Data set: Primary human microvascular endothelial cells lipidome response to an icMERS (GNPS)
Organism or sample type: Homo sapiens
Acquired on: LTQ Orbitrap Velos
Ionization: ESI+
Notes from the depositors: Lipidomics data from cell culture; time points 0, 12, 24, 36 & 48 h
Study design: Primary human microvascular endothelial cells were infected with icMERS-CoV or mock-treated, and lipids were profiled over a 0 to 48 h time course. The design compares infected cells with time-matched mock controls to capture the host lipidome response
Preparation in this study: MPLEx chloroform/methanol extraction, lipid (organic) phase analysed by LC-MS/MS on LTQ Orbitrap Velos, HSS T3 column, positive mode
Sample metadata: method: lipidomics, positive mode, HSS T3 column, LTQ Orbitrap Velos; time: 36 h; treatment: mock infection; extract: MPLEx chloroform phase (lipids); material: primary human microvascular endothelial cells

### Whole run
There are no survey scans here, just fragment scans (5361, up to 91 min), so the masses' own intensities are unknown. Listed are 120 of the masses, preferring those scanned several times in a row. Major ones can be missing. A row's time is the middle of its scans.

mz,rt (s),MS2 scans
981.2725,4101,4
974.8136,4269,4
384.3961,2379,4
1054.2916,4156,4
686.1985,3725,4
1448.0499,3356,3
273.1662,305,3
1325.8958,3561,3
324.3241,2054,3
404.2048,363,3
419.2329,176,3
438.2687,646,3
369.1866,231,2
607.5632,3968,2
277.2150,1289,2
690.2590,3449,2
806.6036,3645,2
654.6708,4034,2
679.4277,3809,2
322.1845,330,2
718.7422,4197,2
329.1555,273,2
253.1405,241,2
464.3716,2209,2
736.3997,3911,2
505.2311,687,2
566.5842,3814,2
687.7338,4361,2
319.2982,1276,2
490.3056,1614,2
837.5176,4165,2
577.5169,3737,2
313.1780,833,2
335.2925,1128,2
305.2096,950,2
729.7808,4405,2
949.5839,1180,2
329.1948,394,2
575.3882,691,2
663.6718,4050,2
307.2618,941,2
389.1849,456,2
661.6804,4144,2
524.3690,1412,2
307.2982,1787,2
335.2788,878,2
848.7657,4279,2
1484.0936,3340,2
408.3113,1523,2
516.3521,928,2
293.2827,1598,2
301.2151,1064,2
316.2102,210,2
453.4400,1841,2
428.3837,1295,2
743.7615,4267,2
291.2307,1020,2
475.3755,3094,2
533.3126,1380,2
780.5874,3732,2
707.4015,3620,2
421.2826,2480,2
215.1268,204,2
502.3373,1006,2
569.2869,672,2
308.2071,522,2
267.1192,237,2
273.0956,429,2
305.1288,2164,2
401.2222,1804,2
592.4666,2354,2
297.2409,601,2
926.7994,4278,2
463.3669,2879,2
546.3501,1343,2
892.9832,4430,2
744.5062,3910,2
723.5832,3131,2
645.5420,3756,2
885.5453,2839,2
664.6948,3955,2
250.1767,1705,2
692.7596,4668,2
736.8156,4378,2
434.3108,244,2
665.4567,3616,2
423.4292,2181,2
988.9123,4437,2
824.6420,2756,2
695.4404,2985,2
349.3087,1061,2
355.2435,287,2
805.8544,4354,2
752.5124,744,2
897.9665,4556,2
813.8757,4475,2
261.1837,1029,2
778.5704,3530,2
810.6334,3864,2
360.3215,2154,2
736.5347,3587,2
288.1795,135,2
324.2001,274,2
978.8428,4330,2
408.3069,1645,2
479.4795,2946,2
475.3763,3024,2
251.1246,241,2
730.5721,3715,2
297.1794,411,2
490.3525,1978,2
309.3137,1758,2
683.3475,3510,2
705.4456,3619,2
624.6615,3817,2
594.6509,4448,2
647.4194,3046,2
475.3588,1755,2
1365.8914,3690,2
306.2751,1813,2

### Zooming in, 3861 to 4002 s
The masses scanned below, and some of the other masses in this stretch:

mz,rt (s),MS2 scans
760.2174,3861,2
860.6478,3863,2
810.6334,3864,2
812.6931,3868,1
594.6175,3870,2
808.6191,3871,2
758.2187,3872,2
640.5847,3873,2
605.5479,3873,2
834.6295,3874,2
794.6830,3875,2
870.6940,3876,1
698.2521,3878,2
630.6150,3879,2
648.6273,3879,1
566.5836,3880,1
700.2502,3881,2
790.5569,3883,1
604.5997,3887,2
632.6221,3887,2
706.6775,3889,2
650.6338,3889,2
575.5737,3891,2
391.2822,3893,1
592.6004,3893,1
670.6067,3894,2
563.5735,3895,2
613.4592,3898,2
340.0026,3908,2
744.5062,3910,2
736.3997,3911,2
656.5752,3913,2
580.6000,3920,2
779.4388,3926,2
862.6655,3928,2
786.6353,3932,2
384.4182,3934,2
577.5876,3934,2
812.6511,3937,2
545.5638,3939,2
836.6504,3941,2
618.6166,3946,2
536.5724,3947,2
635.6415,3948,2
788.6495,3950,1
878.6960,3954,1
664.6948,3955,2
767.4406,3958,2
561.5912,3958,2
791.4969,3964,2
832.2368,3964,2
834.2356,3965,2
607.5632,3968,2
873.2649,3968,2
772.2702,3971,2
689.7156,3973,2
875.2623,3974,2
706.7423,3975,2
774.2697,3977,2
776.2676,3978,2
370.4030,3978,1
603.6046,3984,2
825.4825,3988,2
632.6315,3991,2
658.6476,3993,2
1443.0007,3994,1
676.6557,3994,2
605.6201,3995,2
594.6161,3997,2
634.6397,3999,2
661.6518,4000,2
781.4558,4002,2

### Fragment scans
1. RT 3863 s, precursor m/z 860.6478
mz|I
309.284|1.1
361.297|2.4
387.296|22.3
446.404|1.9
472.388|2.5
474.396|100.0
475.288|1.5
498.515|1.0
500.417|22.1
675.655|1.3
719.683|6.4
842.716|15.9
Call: The ion is C51H91NO7P+. This scan alone may not settle the call.

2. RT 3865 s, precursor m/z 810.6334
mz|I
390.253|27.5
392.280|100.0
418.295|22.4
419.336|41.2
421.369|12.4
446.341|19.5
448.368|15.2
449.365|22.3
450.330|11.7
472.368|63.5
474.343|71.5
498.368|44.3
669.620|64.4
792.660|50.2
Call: Tentatively the lipid PE O-42:4 (C47H88NO7P, [M+H]+).
Annotated peaks: m/z 498.368 C28H53NO4P+; m/z 421.369 C30H47N+•; m/z 418.295 C25H40NO4+; m/z 392.280 C23H38NO4+

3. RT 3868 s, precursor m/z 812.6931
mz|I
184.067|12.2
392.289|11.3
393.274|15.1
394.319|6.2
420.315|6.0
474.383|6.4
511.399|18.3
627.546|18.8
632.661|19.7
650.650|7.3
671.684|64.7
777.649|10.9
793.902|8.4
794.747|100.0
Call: Best ion formula, uncertain: C48H94NO8+.

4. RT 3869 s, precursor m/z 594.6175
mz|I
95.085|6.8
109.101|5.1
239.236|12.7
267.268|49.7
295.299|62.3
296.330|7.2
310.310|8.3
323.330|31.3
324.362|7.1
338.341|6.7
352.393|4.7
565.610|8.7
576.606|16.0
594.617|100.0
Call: Best ion formula, uncertain: C39H80NO2+. This scan alone may not settle the call.
Annotated peaks: m/z 594.617 C39H80NO2+ precursor; m/z 576.606 C39H78NO+; m/z 352.393 C24H50N+; m/z 338.341 C22H44NO+; m/z 324.362 C22H46N+; m/z 323.330 C22H43O+; m/z 310.310 C20H40NO+; m/z 296.330 C20H42N+; m/z 295.299 C20H39O+; m/z 267.268 C18H35O+; m/z 239.236 C16H31O+; m/z 109.101 C8H13+; m/z 95.085 C7H11+

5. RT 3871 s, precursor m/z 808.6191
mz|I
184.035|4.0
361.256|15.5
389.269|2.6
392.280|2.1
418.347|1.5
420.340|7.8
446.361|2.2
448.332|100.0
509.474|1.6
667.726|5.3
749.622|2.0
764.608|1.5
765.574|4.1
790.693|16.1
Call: The ion is C47H87NO7P+. This scan alone may not settle the call.
Annotated peaks: m/z 765.574 C45H82O7P+

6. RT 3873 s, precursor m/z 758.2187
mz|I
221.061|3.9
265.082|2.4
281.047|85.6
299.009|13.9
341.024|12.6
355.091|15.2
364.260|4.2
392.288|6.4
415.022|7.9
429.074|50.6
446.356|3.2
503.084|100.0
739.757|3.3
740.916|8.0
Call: Reads as siloxane background ion. This scan alone may not settle the call.

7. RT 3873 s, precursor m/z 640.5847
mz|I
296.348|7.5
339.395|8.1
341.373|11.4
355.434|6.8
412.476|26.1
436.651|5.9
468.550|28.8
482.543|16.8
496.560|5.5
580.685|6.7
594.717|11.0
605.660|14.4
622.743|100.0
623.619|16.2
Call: Best ion formula, uncertain: C39H78NO5+. Some main peaks are unassigned, so the spectrum may be mixed.

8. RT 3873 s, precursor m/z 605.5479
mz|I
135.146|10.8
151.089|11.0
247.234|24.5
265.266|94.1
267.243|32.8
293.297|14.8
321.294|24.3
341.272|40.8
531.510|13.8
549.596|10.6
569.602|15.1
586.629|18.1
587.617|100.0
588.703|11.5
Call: The ion is C39H73O4+. This scan alone may not settle the call.

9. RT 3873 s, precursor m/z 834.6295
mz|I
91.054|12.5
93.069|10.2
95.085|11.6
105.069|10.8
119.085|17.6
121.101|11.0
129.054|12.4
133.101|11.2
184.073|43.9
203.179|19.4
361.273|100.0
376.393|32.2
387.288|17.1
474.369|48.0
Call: The ion is C49H89NO7P+.
Annotated peaks: m/z 474.369 C26H53NO4P+; m/z 387.288 C25H39O3+; m/z 376.393 C26H50N+; m/z 361.273 C23H37O3+; m/z 203.179 C15H23+; m/z 184.073 C5H15NO4P+; m/z 133.101 C10H13+; m/z 129.054 C6H9O3+; m/z 121.101 C9H13+; m/z 119.085 C9H11+; m/z 105.069 C8H9+; m/z 95.085 C7H11+; m/z 93.069 C7H9+; m/z 91.054 C7H7+

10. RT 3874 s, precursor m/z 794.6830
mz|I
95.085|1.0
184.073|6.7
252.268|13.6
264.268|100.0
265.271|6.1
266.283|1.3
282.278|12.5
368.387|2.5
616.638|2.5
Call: Likely formula C48H93NO8 ([M+H-H2O]+, ion C48H92NO7+). Class: Sphingolipids.
Annotated peaks: m/z 282.278 C18H36NO+; m/z 264.268 C18H34N+; m/z 252.268 C17H34N+

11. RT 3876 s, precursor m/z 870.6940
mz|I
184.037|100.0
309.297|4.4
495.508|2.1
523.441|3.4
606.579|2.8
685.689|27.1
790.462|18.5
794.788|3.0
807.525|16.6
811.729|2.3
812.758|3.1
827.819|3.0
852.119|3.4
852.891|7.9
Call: Probably PC 42:2, C50H96NO8P, as [M+H]+. This scan alone may not settle the call.
Annotated peaks: m/z 184.037 C4H11NO5P+

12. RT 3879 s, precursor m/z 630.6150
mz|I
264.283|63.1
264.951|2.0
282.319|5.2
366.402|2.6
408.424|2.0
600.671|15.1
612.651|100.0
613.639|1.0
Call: The ion is C42H80NO2+. This scan alone may not settle the call. Some main peaks are unassigned, so the spectrum may be mixed.

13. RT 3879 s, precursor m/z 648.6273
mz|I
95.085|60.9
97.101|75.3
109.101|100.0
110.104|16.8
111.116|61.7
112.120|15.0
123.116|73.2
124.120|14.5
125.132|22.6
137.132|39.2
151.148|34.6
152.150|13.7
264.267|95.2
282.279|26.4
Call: Cer 18:1;O2/24:1, C42H81NO3, [M+H]+; ceramide by its class-specific fragments.
Annotated peaks: m/z 282.279 C18H36NO+; m/z 264.267 C18H34N+; m/z 151.148 C11H19+; m/z 137.132 C10H17+; m/z 125.132 C9H17+; m/z 123.116 C9H15+; m/z 111.116 C8H15+; m/z 109.101 C8H13+; m/z 97.101 C7H13+; m/z 95.085 C7H11+

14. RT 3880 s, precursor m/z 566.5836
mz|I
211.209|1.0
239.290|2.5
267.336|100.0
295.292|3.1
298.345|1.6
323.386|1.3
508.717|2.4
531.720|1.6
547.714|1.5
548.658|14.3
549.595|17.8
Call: Best ion formula, uncertain: C37H76NO2+. This scan alone may not settle the call. Some main peaks are unassigned, so the spectrum may be mixed.

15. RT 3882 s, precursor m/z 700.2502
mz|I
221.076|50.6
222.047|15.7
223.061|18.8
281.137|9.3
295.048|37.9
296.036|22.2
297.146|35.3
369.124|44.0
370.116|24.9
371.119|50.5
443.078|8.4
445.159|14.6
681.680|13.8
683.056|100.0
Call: Reads as siloxane background ion. This scan alone may not settle the call.

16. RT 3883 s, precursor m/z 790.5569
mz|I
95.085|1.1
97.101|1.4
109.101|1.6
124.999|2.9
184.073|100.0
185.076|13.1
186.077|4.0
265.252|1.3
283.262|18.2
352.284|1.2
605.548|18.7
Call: Likely formula C42H80NO10P ([M+H]+, ion C42H81NO10P+).
Annotated peaks: m/z 605.548 C39H73O4+; m/z 283.262 C18H35O2+; m/z 184.073 C5H15NO4P+

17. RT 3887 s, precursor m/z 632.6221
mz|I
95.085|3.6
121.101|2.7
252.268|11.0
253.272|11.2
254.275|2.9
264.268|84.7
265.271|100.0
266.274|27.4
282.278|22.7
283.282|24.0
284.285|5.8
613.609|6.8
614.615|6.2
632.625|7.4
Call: Best ion formula, uncertain: C42H80NO2+. What was isolated is the M+2 isotope of that ion.

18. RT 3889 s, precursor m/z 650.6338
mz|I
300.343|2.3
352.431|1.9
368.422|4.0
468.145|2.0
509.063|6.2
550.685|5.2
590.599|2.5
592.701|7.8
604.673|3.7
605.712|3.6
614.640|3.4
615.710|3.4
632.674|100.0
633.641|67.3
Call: Reads as inorganic or metal-containing ion.

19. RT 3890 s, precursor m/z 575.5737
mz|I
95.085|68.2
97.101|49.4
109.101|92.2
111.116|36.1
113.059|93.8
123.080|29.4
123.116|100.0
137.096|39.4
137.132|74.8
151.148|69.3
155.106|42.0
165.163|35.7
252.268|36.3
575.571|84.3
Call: Best ion formula, uncertain: C39H75O2+.
Annotated peaks: m/z 575.571 C39H75O2+ precursor; m/z 165.163 C12H21+; m/z 155.106 C9H15O2+; m/z 151.148 C11H19+; m/z 137.132 C10H17+; m/z 137.096 C9H13O+; m/z 123.116 C9H15+; m/z 123.080 C8H11O+; m/z 113.059 C6H9O2+; m/z 111.116 C8H15+; m/z 109.101 C8H13+; m/z 97.101 C7H13+; m/z 95.085 C7H11+

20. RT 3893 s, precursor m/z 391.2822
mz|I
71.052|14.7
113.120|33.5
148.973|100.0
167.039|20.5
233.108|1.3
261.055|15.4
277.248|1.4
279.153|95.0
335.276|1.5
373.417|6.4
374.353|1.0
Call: Best ion formula, uncertain: C24H39O4+. Some main peaks are unassigned, so the spectrum may be mixed.

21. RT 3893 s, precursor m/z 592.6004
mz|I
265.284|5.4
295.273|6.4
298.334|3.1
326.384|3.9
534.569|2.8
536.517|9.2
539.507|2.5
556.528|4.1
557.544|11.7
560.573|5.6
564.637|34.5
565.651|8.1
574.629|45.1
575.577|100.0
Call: Best ion formula, uncertain: C39H78NO2+.
Annotated peaks: m/z 575.577 C39H75O2+; m/z 560.573 C38H74NO+

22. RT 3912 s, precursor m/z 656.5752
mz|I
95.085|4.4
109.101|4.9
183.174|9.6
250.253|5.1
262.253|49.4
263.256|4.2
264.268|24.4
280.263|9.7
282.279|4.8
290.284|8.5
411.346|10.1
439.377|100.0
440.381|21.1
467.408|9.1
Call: The ion is C39H78NO6+. Class: Glycerolipids.
Annotated peaks: m/z 467.408 C29H55O4+; m/z 439.377 C27H51O4+; m/z 411.346 C25H47O4+; m/z 290.284 C20H36N+; m/z 282.279 C18H36NO+; m/z 280.263 C18H34NO+; m/z 264.268 C18H34N+; m/z 262.253 C18H32N+; m/z 250.253 C17H32N+; m/z 183.174 C12H23O+; m/z 109.101 C8H13+; m/z 95.085 C7H11+

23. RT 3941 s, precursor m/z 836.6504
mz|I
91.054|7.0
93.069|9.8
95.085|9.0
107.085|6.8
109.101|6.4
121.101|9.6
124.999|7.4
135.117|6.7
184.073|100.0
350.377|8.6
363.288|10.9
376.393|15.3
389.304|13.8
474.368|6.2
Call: Best ion formula, uncertain: C49H91NO7P+.
Annotated peaks: m/z 474.368 C26H53NO4P+; m/z 389.304 C25H41O3+; m/z 376.393 C26H50N+; m/z 363.288 C23H39O3+; m/z 350.377 C24H48N+; m/z 184.073 C5H15NO4P+; m/z 135.117 C10H15+; m/z 124.999 C2H6O4P+; m/z 121.101 C9H13+; m/z 109.101 C8H13+; m/z 107.085 C8H11+; m/z 95.085 C7H11+; m/z 93.069 C7H9+; m/z 91.054 C7H7+

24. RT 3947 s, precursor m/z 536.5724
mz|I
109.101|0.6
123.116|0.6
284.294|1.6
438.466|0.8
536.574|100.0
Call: The ion is C36H74NO+.
Ranked candidates for C36H73NO [M+H]+: 36-aminohexatriacontan-3-one, CCC(=O)CCCCCCCCCCCCCCCCCCCCCCCCCCCCCCCCCN: 0.28; 36-aminohexatriacontan-18-one, CCCCCCCCCCCCCCCCCC(=O)CCCCCCCCCCCCCCCCCCN: 0.08; N-octadecyloctadecanamide, CCCCCCCCCCCCCCCCCCNC(=O)CCCCCCCCCCCCCCCCC: 0.06; N-octadecan-3-yloctadecanamide, CCCCCCCCCCCCCCCCCC(=O)NC(CC)CCCCCCCCCCCCCCC: 0.04; something else: 0.54
Annotated peaks: m/z 536.574 C36H74NO+ precursor; m/z 438.466 C29H60NO+; m/z 284.294 C18H38NO+; m/z 123.116 C9H15+; m/z 109.101 C8H13+

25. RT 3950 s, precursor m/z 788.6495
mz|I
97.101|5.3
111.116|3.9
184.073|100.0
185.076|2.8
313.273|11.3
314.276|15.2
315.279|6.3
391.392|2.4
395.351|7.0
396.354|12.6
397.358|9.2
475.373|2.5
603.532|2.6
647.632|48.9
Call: The ion is C45H91NO7P+. Class: Glycerophospholipids.
Annotated peaks: m/z 647.632 C43H83O3+; m/z 395.351 C25H47O3+; m/z 313.273 C19H37O3+; m/z 184.073 C5H15NO4P+; m/z 97.101 C7H13+

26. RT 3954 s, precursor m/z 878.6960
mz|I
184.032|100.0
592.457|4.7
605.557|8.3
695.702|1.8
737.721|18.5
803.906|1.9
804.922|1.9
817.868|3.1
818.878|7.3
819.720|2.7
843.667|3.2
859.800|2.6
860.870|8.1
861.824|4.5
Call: Best ion formula, uncertain: C50H98NNaO7P+. This ion alone may not settle the call.

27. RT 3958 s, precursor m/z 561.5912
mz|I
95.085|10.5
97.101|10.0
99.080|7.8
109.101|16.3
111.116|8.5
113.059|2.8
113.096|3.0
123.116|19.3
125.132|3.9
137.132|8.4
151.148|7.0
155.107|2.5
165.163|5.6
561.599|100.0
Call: Fragments with one fitting formula: 165.163 C12H21+, 155.107 C9H15O2+, 151.148 C11H19+, 137.132 C10H17+, 125.132 C9H17+, 123.116 C9H15+, 113.096 C7H13O+, 111.116 C8H15+, 109.101 C8H13+, 97.101 C7H13+, 95.085 C7H11+. Formula: undetermined. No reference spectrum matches.

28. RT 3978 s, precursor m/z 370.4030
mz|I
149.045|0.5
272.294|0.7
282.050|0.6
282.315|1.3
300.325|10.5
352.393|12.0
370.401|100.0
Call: Likely formula C24H51NO ([M+H]+, ion C24H52NO+).
Annotated peaks: m/z 370.401 C24H52NO+ precursor; m/z 352.393 C24H50N+; m/z 300.325 C19H42NO+; m/z 282.315 C19H40N+; m/z 272.294 C17H38NO+

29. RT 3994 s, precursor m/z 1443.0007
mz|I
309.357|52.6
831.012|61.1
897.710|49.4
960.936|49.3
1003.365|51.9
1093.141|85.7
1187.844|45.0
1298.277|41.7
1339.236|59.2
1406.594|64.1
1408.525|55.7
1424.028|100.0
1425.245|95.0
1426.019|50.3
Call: Best ion formula, uncertain: C79H146NO17P2+. Some main peaks are unassigned, so the spectrum may be mixed.

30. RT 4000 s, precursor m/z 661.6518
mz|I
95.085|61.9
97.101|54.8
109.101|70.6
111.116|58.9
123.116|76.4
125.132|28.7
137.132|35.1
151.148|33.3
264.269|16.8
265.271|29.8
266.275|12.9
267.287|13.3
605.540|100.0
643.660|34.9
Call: Fragments with one fitting formula: 151.148 C11H19+, 137.132 C10H17+, 125.132 C9H17+, 123.116 C9H15+, 111.116 C8H15+, 109.101 C8H13+, 97.101 C7H13+, 95.085 C7H11+. Formula: undetermined. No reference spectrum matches.

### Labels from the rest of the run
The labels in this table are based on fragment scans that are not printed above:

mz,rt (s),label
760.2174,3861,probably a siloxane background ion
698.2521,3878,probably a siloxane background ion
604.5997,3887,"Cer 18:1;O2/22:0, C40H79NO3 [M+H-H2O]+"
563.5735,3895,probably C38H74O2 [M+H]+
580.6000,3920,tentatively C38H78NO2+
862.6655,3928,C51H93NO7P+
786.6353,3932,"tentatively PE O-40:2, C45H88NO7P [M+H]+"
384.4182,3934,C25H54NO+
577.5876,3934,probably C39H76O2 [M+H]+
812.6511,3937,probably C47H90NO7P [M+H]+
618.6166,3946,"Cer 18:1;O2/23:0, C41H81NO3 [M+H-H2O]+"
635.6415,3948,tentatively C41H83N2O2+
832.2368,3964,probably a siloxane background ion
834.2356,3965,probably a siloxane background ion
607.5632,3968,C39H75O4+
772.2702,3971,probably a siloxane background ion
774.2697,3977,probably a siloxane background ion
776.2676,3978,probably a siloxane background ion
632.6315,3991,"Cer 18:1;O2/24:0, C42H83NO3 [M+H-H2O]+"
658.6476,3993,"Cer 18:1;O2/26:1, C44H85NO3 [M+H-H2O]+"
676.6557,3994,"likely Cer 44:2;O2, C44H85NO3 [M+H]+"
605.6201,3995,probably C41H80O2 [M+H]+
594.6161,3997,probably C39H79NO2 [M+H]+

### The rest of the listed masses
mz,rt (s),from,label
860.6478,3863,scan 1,probably C51H91NO7P+
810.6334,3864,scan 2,"tentatively PE O-42:4, C47H88NO7P [M+H]+"
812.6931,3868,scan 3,tentatively C48H94NO8+
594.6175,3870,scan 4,tentatively C39H80NO2+
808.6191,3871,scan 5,probably C47H87NO7P+
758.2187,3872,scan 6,probably a siloxane background ion
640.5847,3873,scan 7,tentatively C39H78NO5+ (the spectrum may be mixed)
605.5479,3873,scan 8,probably C39H73O4+
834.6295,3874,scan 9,C49H89NO7P+
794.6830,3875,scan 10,probably C48H93NO8 [M+H-H2O]+
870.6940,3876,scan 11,"likely PC 42:2, C50H96NO8P [M+H]+"
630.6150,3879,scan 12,probably C42H80NO2+ (the spectrum may be mixed)
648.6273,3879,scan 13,"Cer 18:1;O2/24:1, C42H81NO3 [M+H]+"
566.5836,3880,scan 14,tentatively C37H76NO2+ (the spectrum may be mixed)
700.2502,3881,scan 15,probably a siloxane background ion
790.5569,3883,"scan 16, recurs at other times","probably C42H80NO10P [M+H]+ (perhaps background, or a peak's tail)"
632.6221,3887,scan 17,perhaps an isotope peak of C42H80NO2+
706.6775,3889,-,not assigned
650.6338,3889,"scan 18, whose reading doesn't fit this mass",not assigned
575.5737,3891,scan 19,tentatively C39H75O2+
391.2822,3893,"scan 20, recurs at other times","tentatively C24H39O4+ (the spectrum may be mixed) (perhaps background, or a peak's tail)"
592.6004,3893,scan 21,tentatively C39H78NO2+
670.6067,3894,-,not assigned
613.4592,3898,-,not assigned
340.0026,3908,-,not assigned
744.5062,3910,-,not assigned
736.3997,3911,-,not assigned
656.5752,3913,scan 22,C39H78NO6+
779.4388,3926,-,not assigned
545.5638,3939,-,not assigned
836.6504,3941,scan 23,tentatively C49H91NO7P+
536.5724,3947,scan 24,C36H74NO+
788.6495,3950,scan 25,C45H91NO7P+
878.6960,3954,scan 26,tentatively C50H98NNaO7P+
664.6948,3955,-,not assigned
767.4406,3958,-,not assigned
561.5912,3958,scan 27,not assigned
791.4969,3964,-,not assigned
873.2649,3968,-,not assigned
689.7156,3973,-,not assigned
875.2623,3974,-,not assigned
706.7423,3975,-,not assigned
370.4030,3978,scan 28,probably C24H51NO [M+H]+
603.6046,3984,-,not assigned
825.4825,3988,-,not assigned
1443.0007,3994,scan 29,tentatively C79H146NO17P2+ (the spectrum may be mixed)
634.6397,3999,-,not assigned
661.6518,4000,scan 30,not assigned
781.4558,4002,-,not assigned